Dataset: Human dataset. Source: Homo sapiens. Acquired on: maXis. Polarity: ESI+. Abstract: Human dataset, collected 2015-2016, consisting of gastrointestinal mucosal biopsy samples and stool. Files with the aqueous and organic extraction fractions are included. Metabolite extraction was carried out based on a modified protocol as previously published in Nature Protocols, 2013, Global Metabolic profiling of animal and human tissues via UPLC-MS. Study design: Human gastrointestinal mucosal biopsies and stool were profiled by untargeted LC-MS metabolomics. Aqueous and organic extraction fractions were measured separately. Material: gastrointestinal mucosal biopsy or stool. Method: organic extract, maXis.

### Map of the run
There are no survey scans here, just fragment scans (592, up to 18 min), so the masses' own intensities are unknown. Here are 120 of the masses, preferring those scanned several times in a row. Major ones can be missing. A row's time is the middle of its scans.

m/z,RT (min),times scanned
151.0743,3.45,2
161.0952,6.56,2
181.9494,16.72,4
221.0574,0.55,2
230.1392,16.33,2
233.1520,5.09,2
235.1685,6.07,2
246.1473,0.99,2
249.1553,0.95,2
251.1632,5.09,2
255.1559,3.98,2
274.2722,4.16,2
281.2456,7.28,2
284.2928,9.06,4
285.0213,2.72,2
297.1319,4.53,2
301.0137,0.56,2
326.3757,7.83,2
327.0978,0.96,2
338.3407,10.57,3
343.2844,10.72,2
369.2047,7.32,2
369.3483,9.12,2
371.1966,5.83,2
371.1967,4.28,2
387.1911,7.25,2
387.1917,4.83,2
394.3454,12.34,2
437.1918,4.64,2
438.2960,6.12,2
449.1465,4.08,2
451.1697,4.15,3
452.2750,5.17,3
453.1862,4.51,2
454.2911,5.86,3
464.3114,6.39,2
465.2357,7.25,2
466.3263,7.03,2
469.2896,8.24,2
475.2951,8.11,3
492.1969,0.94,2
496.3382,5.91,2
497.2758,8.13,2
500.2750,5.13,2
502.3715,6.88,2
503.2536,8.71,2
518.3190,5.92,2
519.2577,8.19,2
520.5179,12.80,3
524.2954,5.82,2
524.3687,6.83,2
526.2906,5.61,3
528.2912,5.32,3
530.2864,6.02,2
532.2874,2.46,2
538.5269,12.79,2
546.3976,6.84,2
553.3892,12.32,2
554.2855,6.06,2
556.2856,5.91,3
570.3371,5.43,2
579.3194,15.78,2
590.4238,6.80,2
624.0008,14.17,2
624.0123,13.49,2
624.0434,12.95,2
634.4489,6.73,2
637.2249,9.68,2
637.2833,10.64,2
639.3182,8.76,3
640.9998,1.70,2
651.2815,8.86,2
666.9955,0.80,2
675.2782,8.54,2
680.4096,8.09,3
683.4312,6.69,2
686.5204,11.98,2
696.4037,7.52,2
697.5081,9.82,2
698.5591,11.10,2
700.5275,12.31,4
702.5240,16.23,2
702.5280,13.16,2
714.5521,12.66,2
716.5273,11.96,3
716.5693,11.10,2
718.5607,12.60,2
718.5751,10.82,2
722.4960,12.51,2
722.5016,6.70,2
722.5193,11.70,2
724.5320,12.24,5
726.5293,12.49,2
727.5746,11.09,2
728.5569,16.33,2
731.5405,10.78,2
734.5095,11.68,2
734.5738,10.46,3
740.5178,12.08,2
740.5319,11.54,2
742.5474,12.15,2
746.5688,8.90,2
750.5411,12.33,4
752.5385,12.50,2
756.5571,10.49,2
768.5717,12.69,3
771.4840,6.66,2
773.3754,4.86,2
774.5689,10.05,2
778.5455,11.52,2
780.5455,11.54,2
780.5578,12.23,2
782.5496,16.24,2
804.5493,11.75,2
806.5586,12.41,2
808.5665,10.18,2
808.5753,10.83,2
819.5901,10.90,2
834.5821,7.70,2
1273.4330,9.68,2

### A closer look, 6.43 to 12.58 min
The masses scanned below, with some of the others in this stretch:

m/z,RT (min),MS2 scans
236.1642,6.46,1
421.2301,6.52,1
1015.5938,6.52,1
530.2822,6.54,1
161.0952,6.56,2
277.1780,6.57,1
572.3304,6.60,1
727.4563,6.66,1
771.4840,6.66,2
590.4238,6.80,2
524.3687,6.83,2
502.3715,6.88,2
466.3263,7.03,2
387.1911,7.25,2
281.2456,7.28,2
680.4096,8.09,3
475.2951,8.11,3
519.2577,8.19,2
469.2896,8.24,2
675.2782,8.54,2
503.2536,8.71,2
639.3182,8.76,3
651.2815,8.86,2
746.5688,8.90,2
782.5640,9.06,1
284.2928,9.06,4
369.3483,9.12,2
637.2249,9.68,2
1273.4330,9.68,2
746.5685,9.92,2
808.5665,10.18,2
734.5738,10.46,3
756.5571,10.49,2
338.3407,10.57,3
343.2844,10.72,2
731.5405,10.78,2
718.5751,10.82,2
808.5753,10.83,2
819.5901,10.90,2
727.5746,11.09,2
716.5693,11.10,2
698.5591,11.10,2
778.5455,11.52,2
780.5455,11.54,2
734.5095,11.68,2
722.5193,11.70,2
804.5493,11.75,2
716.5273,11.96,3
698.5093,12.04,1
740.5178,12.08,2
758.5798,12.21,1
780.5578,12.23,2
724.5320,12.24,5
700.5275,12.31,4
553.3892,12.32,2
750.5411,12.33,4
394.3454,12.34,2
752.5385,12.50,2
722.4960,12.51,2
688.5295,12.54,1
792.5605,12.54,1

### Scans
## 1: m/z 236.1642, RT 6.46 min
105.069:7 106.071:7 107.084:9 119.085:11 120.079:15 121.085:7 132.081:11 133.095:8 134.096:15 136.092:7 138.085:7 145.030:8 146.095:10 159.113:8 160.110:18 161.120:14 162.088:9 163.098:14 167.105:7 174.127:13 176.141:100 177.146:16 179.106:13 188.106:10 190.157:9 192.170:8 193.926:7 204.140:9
Best ion formula, uncertain: C14H22NO2+. Estimated probability 0.54.
Annotated peaks:
  105.069: C8H9+
  107.084: C8H11+
  119.085: C9H11+
  120.079: C8H10N+
  132.081: C9H10N+
  134.096: C9H12N+
  146.095: C10H12N+
  160.110: C11H14N+
  167.105: C10H15O2+
  174.127: C12H16N+
  176.141: C12H18N+
  179.106: C11H15O2+
  188.106: C12H14NO+
  190.157: C13H20N+
  204.140: C13H18NO+

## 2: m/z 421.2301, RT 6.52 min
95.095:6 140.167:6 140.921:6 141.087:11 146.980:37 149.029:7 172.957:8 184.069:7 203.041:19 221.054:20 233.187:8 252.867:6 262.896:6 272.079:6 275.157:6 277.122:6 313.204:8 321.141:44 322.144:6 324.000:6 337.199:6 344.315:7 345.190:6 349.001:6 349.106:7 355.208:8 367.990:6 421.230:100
Tentatively Tri(butoxyethyl)phosphate, CCCCOCCOP(=O)(OCCOCCCC)OCCOCCCC (C18H39O7P, [M+Na]+).

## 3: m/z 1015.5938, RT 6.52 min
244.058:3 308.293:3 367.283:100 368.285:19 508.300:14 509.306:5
Ion formula C48H93N2O16P2+; adduct and structure open. Estimated probability 0.97. Class: Glycerophospholipids.
Ranked candidates for C24H46NO8P [2M+H]+:
  CCCCCCCCC=CCCCCCCCC(=O)OCC(COP(=O)(O)OCCN)OC=O (in silico) (0.13)
  CCCCCCCCC=CCCCCCCCC(=O)OC(COC=O)COP(=O)(O)OCCN (in silico) (0.08)
  other (0.79)

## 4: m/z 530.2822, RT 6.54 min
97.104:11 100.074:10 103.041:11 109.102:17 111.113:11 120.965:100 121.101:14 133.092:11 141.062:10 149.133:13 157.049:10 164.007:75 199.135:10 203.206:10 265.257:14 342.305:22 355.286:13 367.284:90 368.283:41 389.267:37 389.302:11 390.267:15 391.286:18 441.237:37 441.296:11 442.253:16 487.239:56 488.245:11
Best ion formula, uncertain: C24H46NNaO8P+. Estimated probability 0.76. Class: Glycerophospholipids.
Annotated peaks:
  100.074: C5H10NO+
  109.102: C8H13+
  121.101: C9H13+
  149.133: C11H17+
  157.049: C7H9O4+
  164.007: C2H8NNaO4P+
  355.286: C21H39O4+
  389.267: C22H38NaO4+
  389.302: C23H42NaO3+
  390.267: C23H36NO4+
  487.239: C22H41NaO8P+

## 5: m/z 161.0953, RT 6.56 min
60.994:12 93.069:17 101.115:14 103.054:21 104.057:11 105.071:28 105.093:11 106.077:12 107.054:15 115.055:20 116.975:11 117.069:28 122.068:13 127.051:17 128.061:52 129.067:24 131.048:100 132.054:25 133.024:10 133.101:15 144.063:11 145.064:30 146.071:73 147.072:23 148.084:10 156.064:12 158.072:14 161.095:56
Ion formula C11H13O+; adduct and structure open. Estimated probability 1.00.
Annotated peaks:
  93.069: C7H9+
  103.054: C8H7+
  105.071: C8H9+
  115.055: C9H7+
  117.069: C9H9+
  131.048: C9H7O+
  133.101: C10H13+
  145.064: C10H9O+
  161.095: C11H13O+ (precursor)

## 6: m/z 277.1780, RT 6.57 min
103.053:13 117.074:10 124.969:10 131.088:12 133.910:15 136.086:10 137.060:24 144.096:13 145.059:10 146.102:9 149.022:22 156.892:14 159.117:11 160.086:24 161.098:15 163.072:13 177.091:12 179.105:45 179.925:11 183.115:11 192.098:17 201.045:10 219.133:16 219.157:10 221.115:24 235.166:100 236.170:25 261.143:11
Best ion formula, uncertain: C17H25O3+. This scan alone may not settle the call. Estimated probability 0.84.
Annotated peaks:
  103.053: C8H7+
  137.060: C8H9O2+
  149.022: C8H5O3+
  159.117: C12H15+
  177.091: C11H13O2+
  179.105: C11H15O2+
  183.115: C14H15+
  221.115: C13H17O3+
  235.166: C15H23O2+
Ranked candidates for C17H24O3 [M+H]+:
  C=C1C(C2C(CCC(C)=O)C2(C)C)=CCC1OC(C)=O (0.07)
  (6-tert-butyl-2,2,4-trimethyl-3H-1-benzofuran-5-yl) acetate, CC(=O)Oc1c(C(C)(C)C)cc2c(c1C)CC(C)(C)O2 (0.03)
  CC(=O)Oc1c(C)cc2c(c1O)C(C)CCC2C(C)C (0.03)
  other (0.87)

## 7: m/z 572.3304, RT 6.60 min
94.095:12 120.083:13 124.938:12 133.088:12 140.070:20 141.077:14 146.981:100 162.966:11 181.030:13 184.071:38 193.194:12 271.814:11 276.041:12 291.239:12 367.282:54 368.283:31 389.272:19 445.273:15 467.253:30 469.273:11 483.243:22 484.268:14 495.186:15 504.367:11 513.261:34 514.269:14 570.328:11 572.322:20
Best ion formula, uncertain: C27H52NNaO8P+. Another ion of the same compound would help confirm this. Estimated probability 0.69.
Annotated peaks:
  146.981: C2H5NaO4P+
  389.272: C24H37O4+
  483.243: C23H41NaO7P+
  513.261: C24H43NaO8P+

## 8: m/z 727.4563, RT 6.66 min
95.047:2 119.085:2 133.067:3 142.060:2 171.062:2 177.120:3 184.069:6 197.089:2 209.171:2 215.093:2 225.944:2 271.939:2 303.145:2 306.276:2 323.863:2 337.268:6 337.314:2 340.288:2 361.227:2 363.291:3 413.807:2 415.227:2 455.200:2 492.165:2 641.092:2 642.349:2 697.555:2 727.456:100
Best ion formula, uncertain: C37H68NaO12+. Another ion of the same compound would help confirm this.

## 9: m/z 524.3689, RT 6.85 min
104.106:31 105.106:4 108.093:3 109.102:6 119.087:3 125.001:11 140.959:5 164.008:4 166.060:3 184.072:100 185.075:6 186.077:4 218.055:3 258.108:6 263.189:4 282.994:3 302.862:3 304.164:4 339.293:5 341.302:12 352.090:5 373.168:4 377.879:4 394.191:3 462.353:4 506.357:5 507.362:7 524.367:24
Ion formula C26H55NO7P+; adduct and structure open. Estimated probability 0.98. Class: Glycerophospholipids.
Annotated peaks:
  104.106: C5H14NO+
  109.102: C8H13+
  125.001: C2H6O4P+
  140.959: CH2O6P+
  258.108: C8H21NO6P+
  341.302: C21H41O3+
  506.357: C26H53NO6P+
  524.367: C26H55NO7P+ (precursor)

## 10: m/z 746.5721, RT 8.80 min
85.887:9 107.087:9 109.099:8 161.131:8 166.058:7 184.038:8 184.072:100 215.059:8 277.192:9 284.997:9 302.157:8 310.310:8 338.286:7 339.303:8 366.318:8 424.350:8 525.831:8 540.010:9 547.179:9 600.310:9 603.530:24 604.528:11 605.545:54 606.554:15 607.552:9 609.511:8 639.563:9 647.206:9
Ion formula C41H81NO8P+; adduct and structure open. Estimated probability 0.93. Class: Glycerophospholipids.
Annotated peaks:
  107.087: C8H11+
  109.099: C8H13+
  161.131: C12H17+
  310.310: C20H40NO+
  338.286: C24H36N+
  339.303: C25H39+
  366.318: C26H40N+
  424.350: C22H51NO4P+
  604.528: C38H70NO4+
  605.545: C39H73O4+
  606.554: C35H77NO4P+

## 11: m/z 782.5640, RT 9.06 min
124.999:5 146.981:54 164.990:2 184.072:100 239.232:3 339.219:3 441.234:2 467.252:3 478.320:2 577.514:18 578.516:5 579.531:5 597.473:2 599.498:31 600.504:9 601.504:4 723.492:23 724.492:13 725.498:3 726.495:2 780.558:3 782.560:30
Ion formula C42H82NNaO8P+; adduct and structure open. Estimated probability 0.97. Class: Glycerophospholipids.
Annotated peaks:
  146.981: C2H5NaO4P+
  723.492: C39H73NaO8P+
  724.492: C38H72NNaO8P+

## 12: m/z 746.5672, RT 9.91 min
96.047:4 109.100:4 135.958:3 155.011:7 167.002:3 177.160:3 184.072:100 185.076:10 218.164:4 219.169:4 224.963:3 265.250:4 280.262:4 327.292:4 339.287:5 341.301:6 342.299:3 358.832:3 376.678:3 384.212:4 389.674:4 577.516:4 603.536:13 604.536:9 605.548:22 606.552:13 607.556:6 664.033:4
Ion formula C41H81NO8P+; adduct and structure open. Estimated probability 0.94. Class: Glycerophospholipids.
Annotated peaks:
  265.250: C18H33O+
  339.287: C21H39O3+
  341.301: C21H41O3+
  603.536: C39H71O4+
  604.536: C35H75NO4P+
  605.548: C39H73O4+
  606.552: C35H77NO4P+

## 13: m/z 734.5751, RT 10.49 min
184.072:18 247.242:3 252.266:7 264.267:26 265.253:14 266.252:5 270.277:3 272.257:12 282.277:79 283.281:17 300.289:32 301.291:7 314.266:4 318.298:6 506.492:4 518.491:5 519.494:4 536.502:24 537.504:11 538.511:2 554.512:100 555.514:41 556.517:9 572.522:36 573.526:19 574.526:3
Ion C40H80NO10+, likely [M+H]+ of C40H79NO10; structure open. Estimated probability 0.99. Class: Sphingolipids.
Annotated peaks:
  252.266: C17H34N+
  264.267: C18H34N+
  265.253: C18H33O+
  272.257: C16H34NO2+
  282.277: C18H36NO+
  300.289: C18H38NO2+
  318.298: C18H40NO3+
  536.502: C34H66NO3+
  554.512: C34H68NO4+
  572.522: C34H70NO5+
  573.526: C38H69O3+

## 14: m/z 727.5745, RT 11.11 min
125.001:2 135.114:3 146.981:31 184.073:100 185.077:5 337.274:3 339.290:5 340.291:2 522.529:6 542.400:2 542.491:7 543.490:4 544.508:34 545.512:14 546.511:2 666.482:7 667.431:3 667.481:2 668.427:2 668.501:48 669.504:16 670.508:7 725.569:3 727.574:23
Ion formula C39H81N2NaO6P+; adduct and structure open. Estimated probability 0.92.
Annotated peaks:
  668.501: C36H72NNaO6P+
  727.574: C39H81N2NaO6P+ (precursor)

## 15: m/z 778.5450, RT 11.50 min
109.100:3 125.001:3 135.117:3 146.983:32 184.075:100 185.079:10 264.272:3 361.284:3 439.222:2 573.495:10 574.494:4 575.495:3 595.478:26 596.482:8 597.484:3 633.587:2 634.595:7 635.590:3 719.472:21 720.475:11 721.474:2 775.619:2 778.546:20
Ion C44H77NO8P+, likely [M+H]+ of C44H76NO8P; structure open. Estimated probability 0.95. Class: Glycerophospholipids.
Annotated peaks:
  146.983: C4H4O4P+

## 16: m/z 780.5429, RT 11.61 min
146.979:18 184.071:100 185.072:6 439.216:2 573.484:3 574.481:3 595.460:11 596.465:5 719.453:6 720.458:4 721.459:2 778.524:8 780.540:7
Ion C44H79NO8P+, likely [M+H]+ of C44H78NO8P; structure open. Estimated probability 0.94. Class: Glycerophospholipids.

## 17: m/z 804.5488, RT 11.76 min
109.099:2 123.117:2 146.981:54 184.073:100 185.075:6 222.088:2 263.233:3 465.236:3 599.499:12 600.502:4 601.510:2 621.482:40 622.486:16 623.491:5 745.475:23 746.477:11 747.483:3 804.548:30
Ion formula C44H80NNaO8P+; adduct and structure open. Estimated probability 0.98. Class: Glycerophospholipids.
Annotated peaks:
  146.981: C2H5NaO4P+
  745.475: C41H71NaO8P+
  804.548: C44H80NNaO8P+ (precursor)

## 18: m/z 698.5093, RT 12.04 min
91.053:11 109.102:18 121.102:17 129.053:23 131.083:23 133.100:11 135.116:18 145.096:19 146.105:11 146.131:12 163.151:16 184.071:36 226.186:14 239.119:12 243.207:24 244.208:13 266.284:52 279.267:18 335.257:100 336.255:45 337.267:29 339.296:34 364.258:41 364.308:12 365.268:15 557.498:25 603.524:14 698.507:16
Ion formula C39H73NO7P+; adduct and structure open. Estimated probability 0.98. Class: Glycerophospholipids.
Annotated peaks:
  91.053: C7H7+
  109.102: C8H13+
  121.102: C9H13+
  129.053: C6H9O3+
  133.100: C10H13+
  135.116: C10H15+
  244.208: C17H26N+
  266.284: C18H36N+
  279.267: C19H35O+
  335.257: C21H35O3+
  336.255: C20H34NO3+
  365.268: C22H37O4+
  698.507: C39H73NO7P+ (precursor)

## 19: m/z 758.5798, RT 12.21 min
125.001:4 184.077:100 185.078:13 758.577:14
A weak lead: PC 34:2, C42H80NO8P, [M+H]+. Estimated probability 0.54.
Annotated peaks:
  125.001: C2H6O4P+

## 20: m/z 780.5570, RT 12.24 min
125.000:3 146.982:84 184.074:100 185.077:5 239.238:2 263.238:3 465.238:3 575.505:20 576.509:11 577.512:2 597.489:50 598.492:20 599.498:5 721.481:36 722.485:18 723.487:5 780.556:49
Appears at about the same time as scan 19, and together they fit one molecule, C42H80NO8P, as [M+H]+ there and [M+Na]+ here. So this ion is probably C42H80NNaO8P+.
Annotated peaks:
  721.481: C39H71NaO8P+
  780.556: C42H80NNaO8P+ (precursor)

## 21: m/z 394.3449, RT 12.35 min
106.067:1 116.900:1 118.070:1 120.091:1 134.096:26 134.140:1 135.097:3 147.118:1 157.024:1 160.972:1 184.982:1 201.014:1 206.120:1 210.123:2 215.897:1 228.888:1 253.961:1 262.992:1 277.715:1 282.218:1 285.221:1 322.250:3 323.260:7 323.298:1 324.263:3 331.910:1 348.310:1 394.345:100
Ion C28H44N+, likely [M+H]+ of C28H43N; structure open. Estimated probability 0.90. Class: Benzene and substituted derivatives.
Annotated peaks:
  134.096: C9H12N+
  147.118: C11H15+
  282.218: C20H28N+
  322.250: C23H32N+
  394.345: C28H44N+ (precursor)

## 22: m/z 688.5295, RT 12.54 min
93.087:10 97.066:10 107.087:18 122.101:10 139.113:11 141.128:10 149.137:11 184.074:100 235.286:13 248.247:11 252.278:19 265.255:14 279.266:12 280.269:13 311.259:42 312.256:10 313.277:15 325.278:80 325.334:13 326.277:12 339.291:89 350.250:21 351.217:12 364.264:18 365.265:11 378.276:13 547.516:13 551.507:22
Ion formula C38H75NO7P+; adduct and structure open. Estimated probability 0.97. Class: Glycerophospholipids.
Annotated peaks:
  97.066: C6H9O+
  107.087: C8H11+
  141.128: C9H17O+
  265.255: C18H33O+
  279.266: C19H35O+
  311.259: C19H35O3+
  339.291: C21H39O3+
  365.265: C22H37O4+
  547.516: C33H72O3P+
  551.507: C35H67O4+

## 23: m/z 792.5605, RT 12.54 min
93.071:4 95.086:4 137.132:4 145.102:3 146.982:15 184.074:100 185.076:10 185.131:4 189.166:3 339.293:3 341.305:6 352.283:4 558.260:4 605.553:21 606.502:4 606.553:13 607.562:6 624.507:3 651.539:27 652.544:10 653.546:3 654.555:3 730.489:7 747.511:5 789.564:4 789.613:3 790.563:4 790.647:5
Ion formula C45H79NO8P+; adduct and structure open. Estimated probability 0.97. Class: Glycerophospholipids.
Annotated peaks:
  146.982: C4H4O4P+
  341.305: C21H41O3+
  605.553: C39H73O4+

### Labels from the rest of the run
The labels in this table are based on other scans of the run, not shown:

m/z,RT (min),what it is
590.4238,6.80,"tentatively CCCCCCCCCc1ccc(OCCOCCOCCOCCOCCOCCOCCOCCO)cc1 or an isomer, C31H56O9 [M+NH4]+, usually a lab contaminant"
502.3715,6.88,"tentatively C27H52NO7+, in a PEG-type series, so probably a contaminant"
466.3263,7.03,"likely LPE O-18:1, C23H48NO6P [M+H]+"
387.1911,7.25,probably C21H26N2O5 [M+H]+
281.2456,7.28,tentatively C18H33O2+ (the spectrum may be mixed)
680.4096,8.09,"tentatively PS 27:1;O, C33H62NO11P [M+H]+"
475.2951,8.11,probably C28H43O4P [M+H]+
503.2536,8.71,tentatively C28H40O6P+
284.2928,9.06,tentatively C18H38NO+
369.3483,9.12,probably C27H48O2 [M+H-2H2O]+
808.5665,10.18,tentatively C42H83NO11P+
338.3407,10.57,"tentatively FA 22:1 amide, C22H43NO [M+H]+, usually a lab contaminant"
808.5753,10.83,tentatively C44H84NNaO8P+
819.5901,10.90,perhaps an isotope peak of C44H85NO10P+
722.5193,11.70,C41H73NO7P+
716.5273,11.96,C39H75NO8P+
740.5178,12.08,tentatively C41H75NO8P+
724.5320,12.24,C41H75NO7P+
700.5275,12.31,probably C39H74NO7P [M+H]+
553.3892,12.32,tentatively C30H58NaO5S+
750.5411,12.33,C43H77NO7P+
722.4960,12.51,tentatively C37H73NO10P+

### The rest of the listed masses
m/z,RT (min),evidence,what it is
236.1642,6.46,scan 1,tentatively C14H22NO2+
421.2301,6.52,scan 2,"tentatively Tri(butoxyethyl)phosphate, C18H39O7P [M+Na]+, usually a lab contaminant"
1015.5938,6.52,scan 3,C48H93N2O16P2+
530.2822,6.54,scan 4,tentatively C24H46NNaO8P+
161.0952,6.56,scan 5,C11H13O+
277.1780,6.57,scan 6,tentatively C17H25O3+
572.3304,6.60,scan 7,tentatively C27H52NNaO8P+
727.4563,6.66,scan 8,"tentatively C37H68NaO12+, in a PEG-type series, so probably a contaminant"
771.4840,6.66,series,"likely a PEG-type polymer or detergent, in a series 44.026 Da apart in neutral mass"
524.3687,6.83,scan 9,C26H55NO7P+
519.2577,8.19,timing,probably [M+2Na-H]+ of the molecule that gives 475.2951 (C28H43O4P)
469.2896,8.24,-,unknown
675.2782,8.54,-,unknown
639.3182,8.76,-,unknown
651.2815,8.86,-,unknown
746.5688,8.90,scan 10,C41H81NO8P+
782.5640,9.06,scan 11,C42H82NNaO8P+
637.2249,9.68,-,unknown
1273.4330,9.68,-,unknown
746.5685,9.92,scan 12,C41H81NO8P+
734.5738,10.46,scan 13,probably C40H79NO10 [M+H]+
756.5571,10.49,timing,probably [M+Na]+ of the molecule that gives 734.5738 (C40H79NO10)
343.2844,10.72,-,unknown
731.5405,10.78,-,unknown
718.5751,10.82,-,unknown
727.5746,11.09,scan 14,C39H81N2NaO6P+
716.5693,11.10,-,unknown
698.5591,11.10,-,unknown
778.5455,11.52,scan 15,probably C44H76NO8P [M+H]+
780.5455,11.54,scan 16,probably C44H78NO8P [M+H]+
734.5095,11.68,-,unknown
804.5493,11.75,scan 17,C44H80NNaO8P+
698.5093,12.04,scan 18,C39H73NO7P+
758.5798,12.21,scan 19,"tentatively PC 34:2, C42H80NO8P [M+H]+"
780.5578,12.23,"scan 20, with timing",probably [M+Na]+ of the molecule that gives 758.5798 (tentatively PC 34:2)
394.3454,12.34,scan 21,probably C28H43N [M+H]+
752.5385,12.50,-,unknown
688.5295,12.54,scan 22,C38H75NO7P+
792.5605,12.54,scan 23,C45H79NO8P+

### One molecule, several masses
- At 8.11 min, 2 masses probably come from one molecule, C28H43O4P: 475.2951 [M+H]+ and 519.2577 [M+2Na-H]+.
- At 10.46 min, 2 masses probably come from one molecule, C40H79NO10: 734.5738 [M+H]+ and 756.5571 [M+Na]+.
- At 12.21 min, 2 masses probably come from one molecule, tentatively PC 34:2 (C42H80NO8P): 758.5798 [M+H]+ and 780.5578 [M+Na]+.